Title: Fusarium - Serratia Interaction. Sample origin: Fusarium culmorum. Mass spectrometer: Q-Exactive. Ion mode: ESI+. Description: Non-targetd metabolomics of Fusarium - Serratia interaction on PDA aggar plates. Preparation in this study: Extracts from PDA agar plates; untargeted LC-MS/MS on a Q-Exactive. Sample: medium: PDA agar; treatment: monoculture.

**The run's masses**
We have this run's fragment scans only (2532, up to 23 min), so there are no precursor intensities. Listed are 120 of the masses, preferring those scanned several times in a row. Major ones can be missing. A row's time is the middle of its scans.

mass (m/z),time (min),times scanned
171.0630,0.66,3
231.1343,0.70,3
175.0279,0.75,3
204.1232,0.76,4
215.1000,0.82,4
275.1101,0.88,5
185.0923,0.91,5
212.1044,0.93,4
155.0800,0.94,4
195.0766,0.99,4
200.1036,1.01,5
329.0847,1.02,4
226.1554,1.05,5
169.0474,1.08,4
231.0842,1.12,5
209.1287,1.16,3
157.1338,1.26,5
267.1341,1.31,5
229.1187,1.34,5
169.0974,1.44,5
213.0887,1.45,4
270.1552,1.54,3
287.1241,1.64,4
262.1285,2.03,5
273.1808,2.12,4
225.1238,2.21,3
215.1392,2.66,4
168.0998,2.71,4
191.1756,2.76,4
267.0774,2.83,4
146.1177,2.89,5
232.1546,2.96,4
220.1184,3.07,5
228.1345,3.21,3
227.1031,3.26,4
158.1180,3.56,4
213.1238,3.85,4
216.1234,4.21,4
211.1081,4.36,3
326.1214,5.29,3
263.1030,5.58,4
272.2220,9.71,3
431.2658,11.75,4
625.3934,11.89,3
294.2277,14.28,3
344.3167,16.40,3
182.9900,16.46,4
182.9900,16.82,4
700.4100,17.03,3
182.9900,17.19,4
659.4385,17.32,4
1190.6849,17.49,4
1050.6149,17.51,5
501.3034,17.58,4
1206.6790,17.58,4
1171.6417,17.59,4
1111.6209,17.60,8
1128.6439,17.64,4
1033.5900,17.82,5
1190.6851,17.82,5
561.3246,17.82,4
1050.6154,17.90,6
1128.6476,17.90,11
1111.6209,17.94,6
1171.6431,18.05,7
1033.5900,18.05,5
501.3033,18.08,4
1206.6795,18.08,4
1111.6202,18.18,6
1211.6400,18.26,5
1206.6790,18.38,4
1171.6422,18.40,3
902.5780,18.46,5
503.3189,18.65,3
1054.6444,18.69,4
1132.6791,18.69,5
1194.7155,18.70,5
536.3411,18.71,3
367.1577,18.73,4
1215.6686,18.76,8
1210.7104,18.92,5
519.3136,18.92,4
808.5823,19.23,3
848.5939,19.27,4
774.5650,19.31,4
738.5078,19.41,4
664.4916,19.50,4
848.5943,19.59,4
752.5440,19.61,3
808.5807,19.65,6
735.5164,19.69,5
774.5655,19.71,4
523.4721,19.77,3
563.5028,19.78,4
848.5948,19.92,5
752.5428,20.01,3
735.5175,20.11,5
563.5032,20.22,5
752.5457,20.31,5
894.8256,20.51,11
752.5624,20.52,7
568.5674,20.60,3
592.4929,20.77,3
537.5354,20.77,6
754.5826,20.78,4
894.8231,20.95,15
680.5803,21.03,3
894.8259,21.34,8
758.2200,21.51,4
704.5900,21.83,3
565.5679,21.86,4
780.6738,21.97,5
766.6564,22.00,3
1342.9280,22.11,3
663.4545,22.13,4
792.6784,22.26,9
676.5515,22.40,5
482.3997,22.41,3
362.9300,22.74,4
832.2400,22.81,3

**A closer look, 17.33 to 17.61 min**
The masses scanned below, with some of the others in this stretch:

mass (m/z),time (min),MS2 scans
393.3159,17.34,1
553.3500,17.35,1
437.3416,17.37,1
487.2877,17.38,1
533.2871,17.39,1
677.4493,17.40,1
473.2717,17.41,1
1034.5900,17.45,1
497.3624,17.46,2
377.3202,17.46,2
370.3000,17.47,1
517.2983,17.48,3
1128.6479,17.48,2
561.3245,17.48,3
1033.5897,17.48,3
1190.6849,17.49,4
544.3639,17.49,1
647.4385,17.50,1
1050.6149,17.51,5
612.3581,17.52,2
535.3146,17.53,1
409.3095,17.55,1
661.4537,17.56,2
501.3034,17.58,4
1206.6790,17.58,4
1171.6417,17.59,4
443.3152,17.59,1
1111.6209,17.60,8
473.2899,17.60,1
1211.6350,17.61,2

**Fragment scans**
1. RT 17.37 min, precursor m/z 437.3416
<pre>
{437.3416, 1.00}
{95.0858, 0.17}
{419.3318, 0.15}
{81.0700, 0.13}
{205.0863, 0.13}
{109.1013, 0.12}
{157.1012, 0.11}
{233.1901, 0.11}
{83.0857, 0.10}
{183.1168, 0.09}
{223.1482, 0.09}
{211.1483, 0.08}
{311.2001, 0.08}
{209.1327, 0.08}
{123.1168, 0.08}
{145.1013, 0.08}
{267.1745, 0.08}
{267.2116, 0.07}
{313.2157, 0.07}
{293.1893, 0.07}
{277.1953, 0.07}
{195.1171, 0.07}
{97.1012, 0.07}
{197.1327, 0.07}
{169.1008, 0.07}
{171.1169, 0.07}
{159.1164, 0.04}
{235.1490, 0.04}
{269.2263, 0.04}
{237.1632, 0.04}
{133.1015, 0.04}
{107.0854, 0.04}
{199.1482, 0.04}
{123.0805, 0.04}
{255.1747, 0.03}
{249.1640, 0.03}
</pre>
Composition C30H45O2+; not identified further. Confidence 0.99.
Peak assignments: 437.3416 precursor; 419.3318 C30H43O+; 313.2157 C21H29O2+; 311.2001 C21H27O2+; 293.1893 C21H25O+; 277.1953 C21H25+; 269.2263 C20H29+; 267.2116 C20H27+; 267.1745 C19H23O+; 255.1747 C18H23O+; 249.1640 C19H21+; 237.1632 C18H21+; 235.1490 C18H19+; 233.1901 C16H25O+; 223.1482 C17H19+; 211.1483 C16H19+; 209.1327 C16H17+; 199.1482 C15H19+; 197.1327 C15H17+; 195.1171 C15H15+; 183.1168 C14H15+; 171.1169 C13H15+; 169.1008 C13H13+; 159.1164 C12H15+; 157.1012 C12H13+; 145.1013 C11H13+; 133.1015 C10H13+; 123.1168 C9H15+; 123.0805 C8H11O+; 109.1013 C8H13+; 107.0854 C8H11+; 97.1012 C7H13+; 95.0858 C7H11+; 83.0857 C6H11+; 81.0700 C6H9+

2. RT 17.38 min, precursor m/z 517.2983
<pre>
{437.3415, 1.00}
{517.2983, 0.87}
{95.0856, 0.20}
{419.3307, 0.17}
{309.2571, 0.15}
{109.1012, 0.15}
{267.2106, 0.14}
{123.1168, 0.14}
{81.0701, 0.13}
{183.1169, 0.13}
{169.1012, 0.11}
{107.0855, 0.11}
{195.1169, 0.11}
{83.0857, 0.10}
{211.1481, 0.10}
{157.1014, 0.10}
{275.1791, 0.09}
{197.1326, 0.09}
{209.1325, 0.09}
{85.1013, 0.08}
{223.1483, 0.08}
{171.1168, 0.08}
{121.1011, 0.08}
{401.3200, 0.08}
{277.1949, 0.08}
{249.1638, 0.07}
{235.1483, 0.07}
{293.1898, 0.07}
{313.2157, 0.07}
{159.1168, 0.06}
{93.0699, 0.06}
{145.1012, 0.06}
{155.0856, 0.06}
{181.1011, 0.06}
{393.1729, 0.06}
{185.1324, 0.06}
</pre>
Mass differences fit SO3 to 437.3415. Ranked ion formulas (unconfirmed): C30H45O5S+ 0.84. Assuming C30H45O5S+: assigned ions: 437.3415 C30H45O2+, 419.3307 C30H43O+, 393.1729 C21H29O5S+, 313.2157 C21H29O2+, 309.2571 C23H33+, 293.1898 C21H25O+, 277.1949 C21H25+, 275.1791 C21H23+, 267.2106 C20H27+, 249.1638 C19H21+, 235.1483 C18H19+, 223.1483 C17H19+, 211.1481 C16H19+, 209.1325 C16H17+, 197.1326 C15H17+, 195.1169 C15H15+, 185.1324 C14H17+, 183.1169 C14H15+, 181.1011 C14H13+, 171.1168 C13H15+, 169.1012 C13H13+, 159.1168 C12H15+, 157.1014 C12H13+, 155.0856 C12H11+, 145.1012 C11H13+, 123.1168 C9H15+, 121.1011 C9H13+, 109.1012 C8H13+, 107.0855 C8H11+, 95.0856 C7H11+, 93.0699 C7H9+, 85.1013 C6H13+, 83.0857 C6H11+, 81.0701 C6H9+.

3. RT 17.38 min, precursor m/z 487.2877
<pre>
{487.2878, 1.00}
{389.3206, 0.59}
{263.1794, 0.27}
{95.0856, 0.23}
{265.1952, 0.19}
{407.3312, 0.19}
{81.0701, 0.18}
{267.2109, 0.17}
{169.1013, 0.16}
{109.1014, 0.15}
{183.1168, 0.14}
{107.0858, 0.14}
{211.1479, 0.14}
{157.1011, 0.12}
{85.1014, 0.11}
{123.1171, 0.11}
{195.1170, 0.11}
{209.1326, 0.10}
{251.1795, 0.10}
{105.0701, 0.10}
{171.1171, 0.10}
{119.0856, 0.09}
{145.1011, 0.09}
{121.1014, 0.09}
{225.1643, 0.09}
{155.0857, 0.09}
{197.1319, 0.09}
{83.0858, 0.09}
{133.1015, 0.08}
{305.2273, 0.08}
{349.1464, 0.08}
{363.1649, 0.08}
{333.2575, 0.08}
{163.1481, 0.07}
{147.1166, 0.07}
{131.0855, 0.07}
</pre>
Mass differences fit SO3 to 407.3312. Small ions: 171.1171 C13H15+, 169.1013 C13H13+, 163.1481 C12H19+, 157.1011 C12H13+, 155.0857 C12H11+, 147.1166 C11H15+, 145.1011 C11H13+, 133.1015 C10H13+, 131.0855 C10H11+, 123.1171 C9H15+, 121.1014 C9H13+, 119.0856 C9H11+, 109.1014 C8H13+, 107.0858 C8H11+, 105.0701 C8H9+, 95.0856 C7H11+, 85.1014 C6H13+, 83.0858 C6H11+, 81.0701 C6H9+. Ranked ion formulas (unconfirmed): C29H43O4S+ 0.34.

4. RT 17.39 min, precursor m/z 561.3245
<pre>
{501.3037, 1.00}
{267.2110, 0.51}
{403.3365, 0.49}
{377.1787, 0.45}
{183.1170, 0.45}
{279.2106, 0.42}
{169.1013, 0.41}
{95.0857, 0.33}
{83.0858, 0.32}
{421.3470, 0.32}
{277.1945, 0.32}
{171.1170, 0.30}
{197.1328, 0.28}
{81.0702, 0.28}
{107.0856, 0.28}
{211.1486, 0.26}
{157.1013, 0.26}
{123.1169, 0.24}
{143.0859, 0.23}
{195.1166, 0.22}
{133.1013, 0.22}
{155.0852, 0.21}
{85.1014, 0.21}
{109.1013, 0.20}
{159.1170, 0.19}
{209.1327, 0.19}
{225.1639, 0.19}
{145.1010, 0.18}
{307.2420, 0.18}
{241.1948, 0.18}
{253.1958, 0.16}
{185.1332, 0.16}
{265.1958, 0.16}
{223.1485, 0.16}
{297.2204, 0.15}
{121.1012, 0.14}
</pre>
Best ion formula, uncertain: C32H49O6S+. Confidence 0.67.
Peak assignments: 501.3037 C30H45O4S+; 421.3470 C30H45O+; 403.3365 C30H43+; 377.1787 C21H29O4S+; 307.2420 C23H31+; 297.2204 C21H29O+; 279.2106 C21H27+; 277.1945 C21H25+; 267.2110 C20H27+; 265.1958 C20H25+; 253.1958 C19H25+; 241.1948 C18H25+; 225.1639 C17H21+; 223.1485 C17H19+; 211.1486 C16H19+; 209.1327 C16H17+; 197.1328 C15H17+; 195.1166 C15H15+; 185.1332 C14H17+; 183.1170 C14H15+; 171.1170 C13H15+; 169.1013 C13H13+; 159.1170 C12H15+; 157.1013 C12H13+; 155.0852 C12H11+; 145.1010 C11H13+; 143.0859 C11H11+; 133.1013 C10H13+; 123.1169 C9H15+; 121.1012 C9H13+; 109.1013 C8H13+; 107.0856 C8H11+; 95.0857 C7H11+; 85.1014 C6H13+; 83.0858 C6H11+; 81.0702 C6H9+
Chance of each structure for C32H50O7S [M+H-H2O]+: 0.11 C=C(CCC(C)C1CC=C2C3=C(C(O)C(OC(C)=O)C21C)C1(C)CCC(OS(=O)(=O)O)C(C)(C)C1CC3)C(C)C; 0.89 other

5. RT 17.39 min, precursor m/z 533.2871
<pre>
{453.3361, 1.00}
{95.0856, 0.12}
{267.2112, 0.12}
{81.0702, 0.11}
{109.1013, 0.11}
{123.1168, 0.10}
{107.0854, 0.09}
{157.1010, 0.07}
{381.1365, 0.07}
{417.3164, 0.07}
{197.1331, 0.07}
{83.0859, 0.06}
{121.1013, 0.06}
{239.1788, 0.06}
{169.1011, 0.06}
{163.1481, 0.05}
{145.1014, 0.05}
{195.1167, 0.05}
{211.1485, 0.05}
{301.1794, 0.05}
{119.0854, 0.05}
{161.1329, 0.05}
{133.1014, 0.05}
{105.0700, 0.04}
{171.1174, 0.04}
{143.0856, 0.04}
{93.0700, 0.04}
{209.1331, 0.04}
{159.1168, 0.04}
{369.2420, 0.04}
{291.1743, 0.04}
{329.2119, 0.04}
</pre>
Small ions: 169.1011 C13H13+, 163.1481 C12H19+, 157.1010 C12H13+, 145.1014 C11H13+, 123.1168 C9H15+, 121.1013 C9H13+, 109.1013 C8H13+, 107.0854 C8H11+, 95.0856 C7H11+, 83.0859 C6H11+, 81.0702 C6H9+.

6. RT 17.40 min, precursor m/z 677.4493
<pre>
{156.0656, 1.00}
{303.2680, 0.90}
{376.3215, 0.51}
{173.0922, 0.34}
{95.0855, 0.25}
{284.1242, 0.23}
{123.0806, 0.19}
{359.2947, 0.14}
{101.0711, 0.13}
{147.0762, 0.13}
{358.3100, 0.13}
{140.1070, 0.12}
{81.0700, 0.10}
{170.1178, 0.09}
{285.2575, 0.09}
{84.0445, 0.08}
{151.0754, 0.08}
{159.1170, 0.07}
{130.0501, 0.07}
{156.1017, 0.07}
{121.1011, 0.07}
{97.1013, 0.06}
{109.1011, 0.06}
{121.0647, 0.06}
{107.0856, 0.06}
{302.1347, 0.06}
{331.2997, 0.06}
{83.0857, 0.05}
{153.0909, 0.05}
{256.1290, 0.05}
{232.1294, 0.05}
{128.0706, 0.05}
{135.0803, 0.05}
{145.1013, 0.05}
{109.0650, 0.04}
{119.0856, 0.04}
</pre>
Best ion formula, uncertain: C36H61N4O8+. Confidence 0.74.
Peak assignments: 376.3215 C24H42NO2+; 359.2947 C24H39O2+; 358.3100 C24H40NO+; 331.2997 C23H39O+; 303.2680 C21H35O+; 302.1347 C12H20N3O6+; 285.2575 C21H33+; 284.1242 C12H18N3O5+; 256.1290 C11H18N3O4+; 232.1294 C9H18N3O4+; 173.0922 C7H13N2O3+; 170.1178 C9H16NO2+; 159.1170 C12H15+; 156.1017 C8H14NO2+; 156.0656 C7H10NO3+; 153.0909 C9H13O2+; 151.0754 C9H11O2+; 147.0762 C5H11N2O3+; 145.1013 C11H13+; 140.1070 C8H14NO+; 135.0803 C9H11O+; 130.0501 C5H8NO3+; 128.0706 C6H10NO2+; 123.0806 C8H11O+; 121.1011 C9H13+; 121.0647 C8H9O+; 119.0856 C9H11+; 109.1011 C8H13+; 109.0650 C7H9O+; 107.0856 C8H11+; 101.0711 C4H9N2O+; 97.1013 C7H13+; 95.0855 C7H11+; 84.0445 C4H6NO+; 83.0857 C6H11+; 81.0700 C6H9+

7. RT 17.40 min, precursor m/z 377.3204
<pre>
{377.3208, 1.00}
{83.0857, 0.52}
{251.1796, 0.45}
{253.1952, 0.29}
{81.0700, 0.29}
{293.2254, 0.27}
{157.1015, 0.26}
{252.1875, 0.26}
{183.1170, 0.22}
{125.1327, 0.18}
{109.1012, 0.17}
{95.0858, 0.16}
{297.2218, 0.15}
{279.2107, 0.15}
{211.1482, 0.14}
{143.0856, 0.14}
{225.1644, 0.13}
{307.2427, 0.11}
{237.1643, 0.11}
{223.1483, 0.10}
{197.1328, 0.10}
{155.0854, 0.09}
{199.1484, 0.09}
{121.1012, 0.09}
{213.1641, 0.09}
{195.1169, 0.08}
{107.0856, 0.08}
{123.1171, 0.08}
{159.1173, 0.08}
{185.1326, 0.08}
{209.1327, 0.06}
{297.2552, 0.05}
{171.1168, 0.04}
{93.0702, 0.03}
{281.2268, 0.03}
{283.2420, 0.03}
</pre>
Composition C28H41+; not identified further. Confidence 0.94. Class: Steroids and steroid derivatives.
Peak assignments: 377.3208 precursor; 307.2427 C23H31+; 283.2420 C21H31+; 281.2268 C21H29+; 279.2107 C21H27+; 253.1952 C19H25+; 252.1875 C19H24+•; 251.1796 C19H23+; 237.1643 C18H21+; 225.1644 C17H21+; 223.1483 C17H19+; 213.1641 C16H21+; 211.1482 C16H19+; 209.1327 C16H17+; 199.1484 C15H19+; 197.1328 C15H17+; 195.1169 C15H15+; 185.1326 C14H17+; 183.1170 C14H15+; 171.1168 C13H15+; 159.1173 C12H15+; 157.1015 C12H13+; 155.0854 C12H11+; 143.0856 C11H11+; 125.1327 C9H17+; 123.1171 C9H15+; 121.1012 C9H13+; 109.1012 C8H13+; 107.0856 C8H11+; 95.0858 C7H11+; 93.0702 C7H9+; 83.0857 C6H11+; 81.0700 C6H9+
Chance of each structure: 0.10 CC(C)C(C)C=CC(C)C1CCC2C3=CC=C4C=CCCC4(C)C3=CCC21C as [M+H]+; 0.03 1alpha-hydroxyvitamin D2, C=C1C(=CC=C2CCCC3(C)C2CCC3C(C)C=CC(C)C(C)C)CC(O)CC1O as [M+H-2H2O]+; 0.87 other

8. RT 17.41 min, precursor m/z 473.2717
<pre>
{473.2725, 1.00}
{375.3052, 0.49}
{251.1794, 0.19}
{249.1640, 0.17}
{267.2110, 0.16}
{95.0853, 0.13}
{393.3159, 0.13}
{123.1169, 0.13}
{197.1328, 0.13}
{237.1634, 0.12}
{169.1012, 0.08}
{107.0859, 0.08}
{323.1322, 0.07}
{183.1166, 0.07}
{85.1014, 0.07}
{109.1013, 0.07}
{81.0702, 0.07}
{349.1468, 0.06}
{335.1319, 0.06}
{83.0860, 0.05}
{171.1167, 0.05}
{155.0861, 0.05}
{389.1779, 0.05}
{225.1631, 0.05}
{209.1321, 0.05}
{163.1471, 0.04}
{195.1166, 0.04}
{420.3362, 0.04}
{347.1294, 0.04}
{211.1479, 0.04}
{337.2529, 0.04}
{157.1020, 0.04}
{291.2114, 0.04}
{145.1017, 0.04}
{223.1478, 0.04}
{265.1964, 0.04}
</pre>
Mass differences fit SO3 to 393.3159. Ranked ion formulas (unconfirmed): C28H41O4S+ 0.69. The first would be C28H40O4S as [M+H]+. Assuming C28H41O4S+: peaks explained: 393.3159 C28H41O+, 389.1779 C22H29O4S+, 375.3052 C28H39+, 349.1468 C19H25O4S+, 337.2529 C24H33O+, 335.1319 C18H23O4S+, 323.1322 C17H23O4S+, 291.2114 C22H27+, 267.2110 C20H27+, 251.1794 C19H23+, 249.1640 C19H21+, 237.1634 C18H21+, 225.1631 C17H21+, 223.1478 C17H19+, 211.1479 C16H19+, 209.1321 C16H17+, 197.1328 C15H17+, 195.1166 C15H15+, 183.1166 C14H15+, 171.1167 C13H15+, 169.1012 C13H13+, 157.1020 C12H13+, 155.0861 C12H11+, 145.1017 C11H13+, 123.1169 C9H15+, 109.1013 C8H13+, 107.0859 C8H11+, 95.0853 C7H11+, 85.1014 C6H13+, 83.0860 C6H11+, 81.0702 C6H9+.

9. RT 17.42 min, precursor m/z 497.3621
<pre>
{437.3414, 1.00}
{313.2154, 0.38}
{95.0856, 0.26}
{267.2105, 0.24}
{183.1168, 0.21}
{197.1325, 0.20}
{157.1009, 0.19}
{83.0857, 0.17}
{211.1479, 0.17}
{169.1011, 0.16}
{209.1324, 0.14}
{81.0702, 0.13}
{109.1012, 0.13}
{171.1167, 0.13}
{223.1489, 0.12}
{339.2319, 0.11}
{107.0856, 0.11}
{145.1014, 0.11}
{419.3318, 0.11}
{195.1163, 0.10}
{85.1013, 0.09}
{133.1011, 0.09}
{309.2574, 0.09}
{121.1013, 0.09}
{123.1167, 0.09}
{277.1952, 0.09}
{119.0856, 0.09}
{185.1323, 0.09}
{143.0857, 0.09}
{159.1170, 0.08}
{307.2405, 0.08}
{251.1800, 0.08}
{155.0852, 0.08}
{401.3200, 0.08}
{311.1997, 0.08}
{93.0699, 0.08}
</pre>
Composition C32H49O4+; not identified further. Confidence 0.94.
Peak assignments: 437.3414 C30H45O2+; 419.3318 C30H43O+; 401.3200 C30H41+; 339.2319 C23H31O2+; 313.2154 C21H29O2+; 311.1997 C21H27O2+; 309.2574 C23H33+; 277.1952 C21H25+; 267.2105 C20H27+; 251.1800 C19H23+; 223.1489 C17H19+; 211.1479 C16H19+; 209.1324 C16H17+; 197.1325 C15H17+; 195.1163 C15H15+; 185.1323 C14H17+; 183.1168 C14H15+; 171.1167 C13H15+; 169.1011 C13H13+; 159.1170 C12H15+; 157.1009 C12H13+; 155.0852 C12H11+; 145.1014 C11H13+; 143.0857 C11H11+; 133.1011 C10H13+; 123.1167 C9H15+; 121.1013 C9H13+; 119.0856 C9H11+; 109.1012 C8H13+; 107.0856 C8H11+; 95.0856 C7H11+; 93.0699 C7H9+; 85.1013 C6H13+; 83.0857 C6H11+; 81.0702 C6H9+
Chance of each structure for C32H50O5 [M+H-H2O]+: 0.10 Integracide B, C=C(CCC(C)C1CC=C2C3=C(C(O)C(OC(C)=O)C21C)C1(C)CC(O)C(O)C(C)(C)C1CC3)C(C)C; 0.90 other

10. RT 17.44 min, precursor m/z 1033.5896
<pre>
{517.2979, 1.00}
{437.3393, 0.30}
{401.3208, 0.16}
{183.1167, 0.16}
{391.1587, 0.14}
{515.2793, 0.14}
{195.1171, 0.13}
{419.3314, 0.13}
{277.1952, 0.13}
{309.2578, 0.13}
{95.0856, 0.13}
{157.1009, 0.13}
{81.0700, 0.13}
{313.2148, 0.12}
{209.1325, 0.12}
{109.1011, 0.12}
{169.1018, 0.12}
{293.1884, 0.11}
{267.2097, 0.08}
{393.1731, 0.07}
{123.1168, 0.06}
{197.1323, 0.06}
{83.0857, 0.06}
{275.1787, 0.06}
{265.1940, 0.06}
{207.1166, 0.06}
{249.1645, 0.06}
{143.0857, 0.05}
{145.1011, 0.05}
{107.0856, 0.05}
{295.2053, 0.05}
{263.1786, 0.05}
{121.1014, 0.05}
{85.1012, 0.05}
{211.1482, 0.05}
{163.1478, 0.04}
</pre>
Possibly a dimer of the ion at 517.2979. Small ions: 169.1018 C13H13+, 157.1009 C12H13+, 145.1011 C11H13+, 143.0857 C11H11+, 123.1168 C9H15+, 109.1011 C8H13+, 107.0856 C8H11+, 95.0856 C7H11+, 83.0857 C6H11+, 81.0700 C6H9+.

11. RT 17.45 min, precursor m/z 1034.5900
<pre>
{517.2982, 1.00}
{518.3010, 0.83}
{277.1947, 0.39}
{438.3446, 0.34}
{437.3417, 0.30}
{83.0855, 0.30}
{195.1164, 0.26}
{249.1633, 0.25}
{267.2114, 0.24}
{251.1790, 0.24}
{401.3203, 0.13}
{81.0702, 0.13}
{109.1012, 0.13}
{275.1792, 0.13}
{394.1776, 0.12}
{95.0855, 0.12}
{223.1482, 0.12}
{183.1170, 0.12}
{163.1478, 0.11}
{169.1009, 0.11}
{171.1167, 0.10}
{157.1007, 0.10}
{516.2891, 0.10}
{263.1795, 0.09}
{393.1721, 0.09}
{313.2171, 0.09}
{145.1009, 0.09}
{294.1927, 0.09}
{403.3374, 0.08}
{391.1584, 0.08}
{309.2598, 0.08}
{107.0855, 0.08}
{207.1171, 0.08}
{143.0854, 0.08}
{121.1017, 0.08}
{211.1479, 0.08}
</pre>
Small ions: 171.1167 C13H15+, 169.1009 C13H13+, 163.1478 C12H19+, 157.1007 C12H13+, 145.1009 C11H13+, 143.0854 C11H11+, 121.1017 C9H13+, 109.1012 C8H13+, 107.0855 C8H11+, 95.0855 C7H11+, 83.0855 C6H11+, 81.0702 C6H9+.

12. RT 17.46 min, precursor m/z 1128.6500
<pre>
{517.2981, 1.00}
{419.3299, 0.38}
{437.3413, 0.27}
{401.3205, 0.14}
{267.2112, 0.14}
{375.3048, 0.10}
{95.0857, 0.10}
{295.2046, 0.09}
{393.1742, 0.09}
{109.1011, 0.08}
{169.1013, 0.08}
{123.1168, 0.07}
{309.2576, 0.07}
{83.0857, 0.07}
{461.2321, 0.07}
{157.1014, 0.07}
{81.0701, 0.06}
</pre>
Small ions: 169.1013 C13H13+, 157.1014 C12H13+, 123.1168 C9H15+, 109.1011 C8H13+, 95.0857 C7H11+, 83.0857 C6H11+, 81.0701 C6H9+.

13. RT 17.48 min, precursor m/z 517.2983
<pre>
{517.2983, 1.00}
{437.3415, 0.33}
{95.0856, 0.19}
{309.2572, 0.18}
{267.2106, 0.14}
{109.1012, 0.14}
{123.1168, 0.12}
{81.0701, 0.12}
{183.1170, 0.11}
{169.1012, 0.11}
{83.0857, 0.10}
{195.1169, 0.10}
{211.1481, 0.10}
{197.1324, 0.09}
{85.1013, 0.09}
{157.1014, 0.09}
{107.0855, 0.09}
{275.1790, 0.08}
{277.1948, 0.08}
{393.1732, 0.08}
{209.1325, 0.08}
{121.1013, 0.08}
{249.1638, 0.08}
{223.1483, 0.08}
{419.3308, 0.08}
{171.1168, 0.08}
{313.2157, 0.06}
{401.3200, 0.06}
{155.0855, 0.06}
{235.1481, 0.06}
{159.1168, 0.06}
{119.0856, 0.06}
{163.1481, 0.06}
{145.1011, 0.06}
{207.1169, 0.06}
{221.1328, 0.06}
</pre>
Best ion formula, uncertain: C22H41N6O8+. The call may need more than this one scan. Confidence 0.54.
Peak assignments: 517.2983 precursor; 393.1732 C13H25N6O8+; 235.1481 C18H19+; 223.1483 C17H19+; 221.1328 C17H17+; 211.1481 C16H19+; 209.1325 C16H17+; 207.1169 C16H15+; 197.1324 C15H17+; 195.1169 C15H15+; 183.1170 C14H15+; 171.1168 C13H15+; 169.1012 C13H13+; 163.1481 C12H19+; 159.1168 C12H15+; 157.1014 C12H13+; 155.0855 C12H11+; 145.1011 C11H13+; 123.1168 C9H15+; 121.1013 C9H13+; 119.0856 C9H11+; 109.1012 C8H13+; 107.0855 C8H11+; 95.0856 C7H11+; 85.1013 C6H13+; 83.0857 C6H11+; 81.0701 C6H9+

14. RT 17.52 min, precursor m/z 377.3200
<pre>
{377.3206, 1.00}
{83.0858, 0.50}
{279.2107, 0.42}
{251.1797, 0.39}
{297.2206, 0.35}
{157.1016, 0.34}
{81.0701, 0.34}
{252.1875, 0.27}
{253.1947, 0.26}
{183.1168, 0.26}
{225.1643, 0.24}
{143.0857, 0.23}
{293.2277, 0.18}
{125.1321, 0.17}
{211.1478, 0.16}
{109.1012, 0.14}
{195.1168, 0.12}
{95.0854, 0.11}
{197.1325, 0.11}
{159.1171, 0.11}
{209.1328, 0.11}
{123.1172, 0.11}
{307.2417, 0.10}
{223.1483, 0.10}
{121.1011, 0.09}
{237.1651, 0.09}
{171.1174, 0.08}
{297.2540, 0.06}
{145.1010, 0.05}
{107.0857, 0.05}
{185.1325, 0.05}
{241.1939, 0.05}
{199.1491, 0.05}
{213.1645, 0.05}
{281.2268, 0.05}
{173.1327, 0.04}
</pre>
C28H41+; most likely C28H44O2 as [M+H-2H2O]+. No structure assigned. Confidence 0.78. Class: Steroids and steroid derivatives.
Peak assignments: 377.3206 precursor; 307.2417 C23H31+; 293.2277 C22H29+; 281.2268 C21H29+; 279.2107 C21H27+; 253.1947 C19H25+; 252.1875 C19H24+•; 251.1797 C19H23+; 225.1643 C17H21+; 223.1483 C17H19+; 213.1645 C16H21+; 211.1478 C16H19+; 209.1328 C16H17+; 199.1491 C15H19+; 197.1325 C15H17+; 195.1168 C15H15+; 185.1325 C14H17+; 183.1168 C14H15+; 173.1327 C13H17+; 171.1174 C13H15+; 159.1171 C12H15+; 157.1016 C12H13+; 145.1010 C11H13+; 143.0857 C11H11+; 125.1321 C9H17+; 123.1172 C9H15+; 121.1011 C9H13+; 109.1012 C8H13+; 107.0857 C8H11+; 95.0854 C7H11+; 83.0858 C6H11+; 81.0701 C6H9+

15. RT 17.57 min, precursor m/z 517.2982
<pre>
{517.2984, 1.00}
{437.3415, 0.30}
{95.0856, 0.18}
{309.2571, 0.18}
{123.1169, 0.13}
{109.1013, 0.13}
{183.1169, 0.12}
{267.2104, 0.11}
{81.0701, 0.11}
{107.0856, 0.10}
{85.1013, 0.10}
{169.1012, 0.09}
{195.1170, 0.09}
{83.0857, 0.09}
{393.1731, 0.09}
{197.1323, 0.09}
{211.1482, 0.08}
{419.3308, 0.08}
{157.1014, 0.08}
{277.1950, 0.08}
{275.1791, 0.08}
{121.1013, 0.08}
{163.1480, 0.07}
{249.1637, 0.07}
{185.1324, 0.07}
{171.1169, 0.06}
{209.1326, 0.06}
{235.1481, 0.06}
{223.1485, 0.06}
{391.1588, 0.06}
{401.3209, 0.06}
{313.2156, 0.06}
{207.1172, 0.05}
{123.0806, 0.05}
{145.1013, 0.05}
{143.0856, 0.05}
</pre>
Mass differences fit SO3 to 437.3415. Ranked ion formulas (unconfirmed): C30H45O5S+ 0.81. Assuming C30H45O5S+: peaks explained: 437.3415 C30H45O2+, 419.3308 C30H43O+, 393.1731 C21H29O5S+, 391.1588 C21H27O5S+, 313.2156 C21H29O2+, 309.2571 C23H33+, 277.1950 C21H25+, 275.1791 C21H23+, 267.2104 C20H27+, 249.1637 C19H21+, 235.1481 C18H19+, 223.1485 C17H19+, 211.1482 C16H19+, 209.1326 C16H17+, 207.1172 C16H15+, 197.1323 C15H17+, 195.1170 C15H15+, 185.1324 C14H17+, 183.1169 C14H15+, 171.1169 C13H15+, 169.1012 C13H13+, 163.1480 C12H19+, 157.1014 C12H13+, 145.1013 C11H13+, 143.0856 C11H11+, 123.1169 C9H15+, 123.0806 C8H11O+, 121.1013 C9H13+, 109.1013 C8H13+, 107.0856 C8H11+, 95.0856 C7H11+, 85.1013 C6H13+, 83.0857 C6H11+, 81.0701 C6H9+.

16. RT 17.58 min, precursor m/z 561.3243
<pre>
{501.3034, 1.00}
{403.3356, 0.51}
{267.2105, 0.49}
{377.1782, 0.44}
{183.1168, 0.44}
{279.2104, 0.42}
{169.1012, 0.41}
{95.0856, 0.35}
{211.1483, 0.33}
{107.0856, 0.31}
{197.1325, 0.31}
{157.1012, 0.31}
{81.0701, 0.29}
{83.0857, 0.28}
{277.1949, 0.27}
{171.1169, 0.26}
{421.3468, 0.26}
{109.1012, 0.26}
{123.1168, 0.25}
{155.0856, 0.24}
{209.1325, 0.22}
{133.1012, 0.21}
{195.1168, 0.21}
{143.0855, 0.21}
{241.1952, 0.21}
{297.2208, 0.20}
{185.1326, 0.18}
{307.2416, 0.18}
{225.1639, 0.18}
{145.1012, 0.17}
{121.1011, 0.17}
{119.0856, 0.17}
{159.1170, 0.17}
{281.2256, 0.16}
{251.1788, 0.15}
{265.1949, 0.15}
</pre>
Best ion formula, uncertain: C32H49O6S+. Confidence 0.67.
Peak assignments: 501.3034 C30H45O4S+; 421.3468 C30H45O+; 403.3356 C30H43+; 377.1782 C21H29O4S+; 307.2416 C23H31+; 297.2208 C21H29O+; 281.2256 C21H29+; 279.2104 C21H27+; 277.1949 C21H25+; 267.2105 C20H27+; 265.1949 C20H25+; 251.1788 C19H23+; 241.1952 C18H25+; 225.1639 C17H21+; 211.1483 C16H19+; 209.1325 C16H17+; 197.1325 C15H17+; 195.1168 C15H15+; 185.1326 C14H17+; 183.1168 C14H15+; 171.1169 C13H15+; 169.1012 C13H13+; 159.1170 C12H15+; 157.1012 C12H13+; 155.0856 C12H11+; 145.1012 C11H13+; 143.0855 C11H11+; 133.1012 C10H13+; 123.1168 C9H15+; 121.1011 C9H13+; 119.0856 C9H11+; 109.1012 C8H13+; 107.0856 C8H11+; 95.0856 C7H11+; 83.0857 C6H11+; 81.0701 C6H9+
Chance of each structure for C32H50O7S [M+H-H2O]+: 0.11 C=C(CCC(C)C1CC=C2C3=C(C(O)C(OC(C)=O)C21C)C1(C)CCC(OS(=O)(=O)O)C(C)(C)C1CC3)C(C)C; 0.89 other

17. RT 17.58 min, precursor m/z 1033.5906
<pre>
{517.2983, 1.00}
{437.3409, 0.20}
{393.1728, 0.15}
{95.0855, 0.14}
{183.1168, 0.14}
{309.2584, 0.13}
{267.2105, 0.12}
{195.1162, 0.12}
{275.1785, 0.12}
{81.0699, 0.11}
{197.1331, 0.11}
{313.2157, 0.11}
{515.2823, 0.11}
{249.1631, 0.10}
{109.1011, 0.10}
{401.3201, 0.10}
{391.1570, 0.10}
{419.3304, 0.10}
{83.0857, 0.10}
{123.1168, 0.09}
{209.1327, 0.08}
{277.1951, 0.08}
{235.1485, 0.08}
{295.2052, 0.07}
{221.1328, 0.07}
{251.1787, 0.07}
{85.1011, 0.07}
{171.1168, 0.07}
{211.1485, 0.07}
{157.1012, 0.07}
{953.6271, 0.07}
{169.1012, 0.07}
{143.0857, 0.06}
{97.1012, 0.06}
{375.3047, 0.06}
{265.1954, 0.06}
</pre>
Possibly a dimer of the ion at 517.2983. Small ions: 171.1168 C13H15+, 169.1012 C13H13+, 157.1012 C12H13+, 143.0857 C11H11+, 123.1168 C9H15+, 109.1011 C8H13+, 97.1012 C7H13+, 95.0855 C7H11+, 85.1011 C6H13+, 83.0857 C6H11+, 81.0699 C6H9+.

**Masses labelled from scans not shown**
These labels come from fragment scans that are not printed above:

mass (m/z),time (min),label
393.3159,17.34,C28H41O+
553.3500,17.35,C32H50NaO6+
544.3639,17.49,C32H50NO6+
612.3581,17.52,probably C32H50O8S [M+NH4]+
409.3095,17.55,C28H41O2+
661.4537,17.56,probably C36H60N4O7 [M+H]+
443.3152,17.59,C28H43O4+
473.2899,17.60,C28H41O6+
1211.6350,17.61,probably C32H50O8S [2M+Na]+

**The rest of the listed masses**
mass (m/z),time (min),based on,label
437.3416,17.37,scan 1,C30H45O2+
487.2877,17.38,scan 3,unknown
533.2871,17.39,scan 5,unknown
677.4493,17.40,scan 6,tentatively C36H61N4O8+
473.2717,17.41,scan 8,unknown
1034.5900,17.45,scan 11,unknown
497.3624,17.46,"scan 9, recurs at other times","C32H49O4+ (perhaps background, or a peak's tail)"
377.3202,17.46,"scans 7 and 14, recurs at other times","probably C28H44O2 [M+H-2H2O]+ (perhaps background, or a peak's tail)"
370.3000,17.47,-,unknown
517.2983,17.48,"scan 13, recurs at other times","tentatively C22H41N6O8+ (perhaps background, or a peak's tail)"
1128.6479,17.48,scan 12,unknown
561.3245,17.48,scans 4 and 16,tentatively C32H49O6S+
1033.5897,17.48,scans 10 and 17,unknown
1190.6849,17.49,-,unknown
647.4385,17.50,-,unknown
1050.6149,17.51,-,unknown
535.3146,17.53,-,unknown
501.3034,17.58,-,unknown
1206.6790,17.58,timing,probably [2M+NH4]+ of the molecule that gives 612.3581 (C32H50O8S)
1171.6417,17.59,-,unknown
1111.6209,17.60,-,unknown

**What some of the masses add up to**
- At 17.52 min, 2 masses probably come from one molecule, C32H50O8S: 612.3581 [M+NH4]+ and 1206.6790 [2M+NH4]+.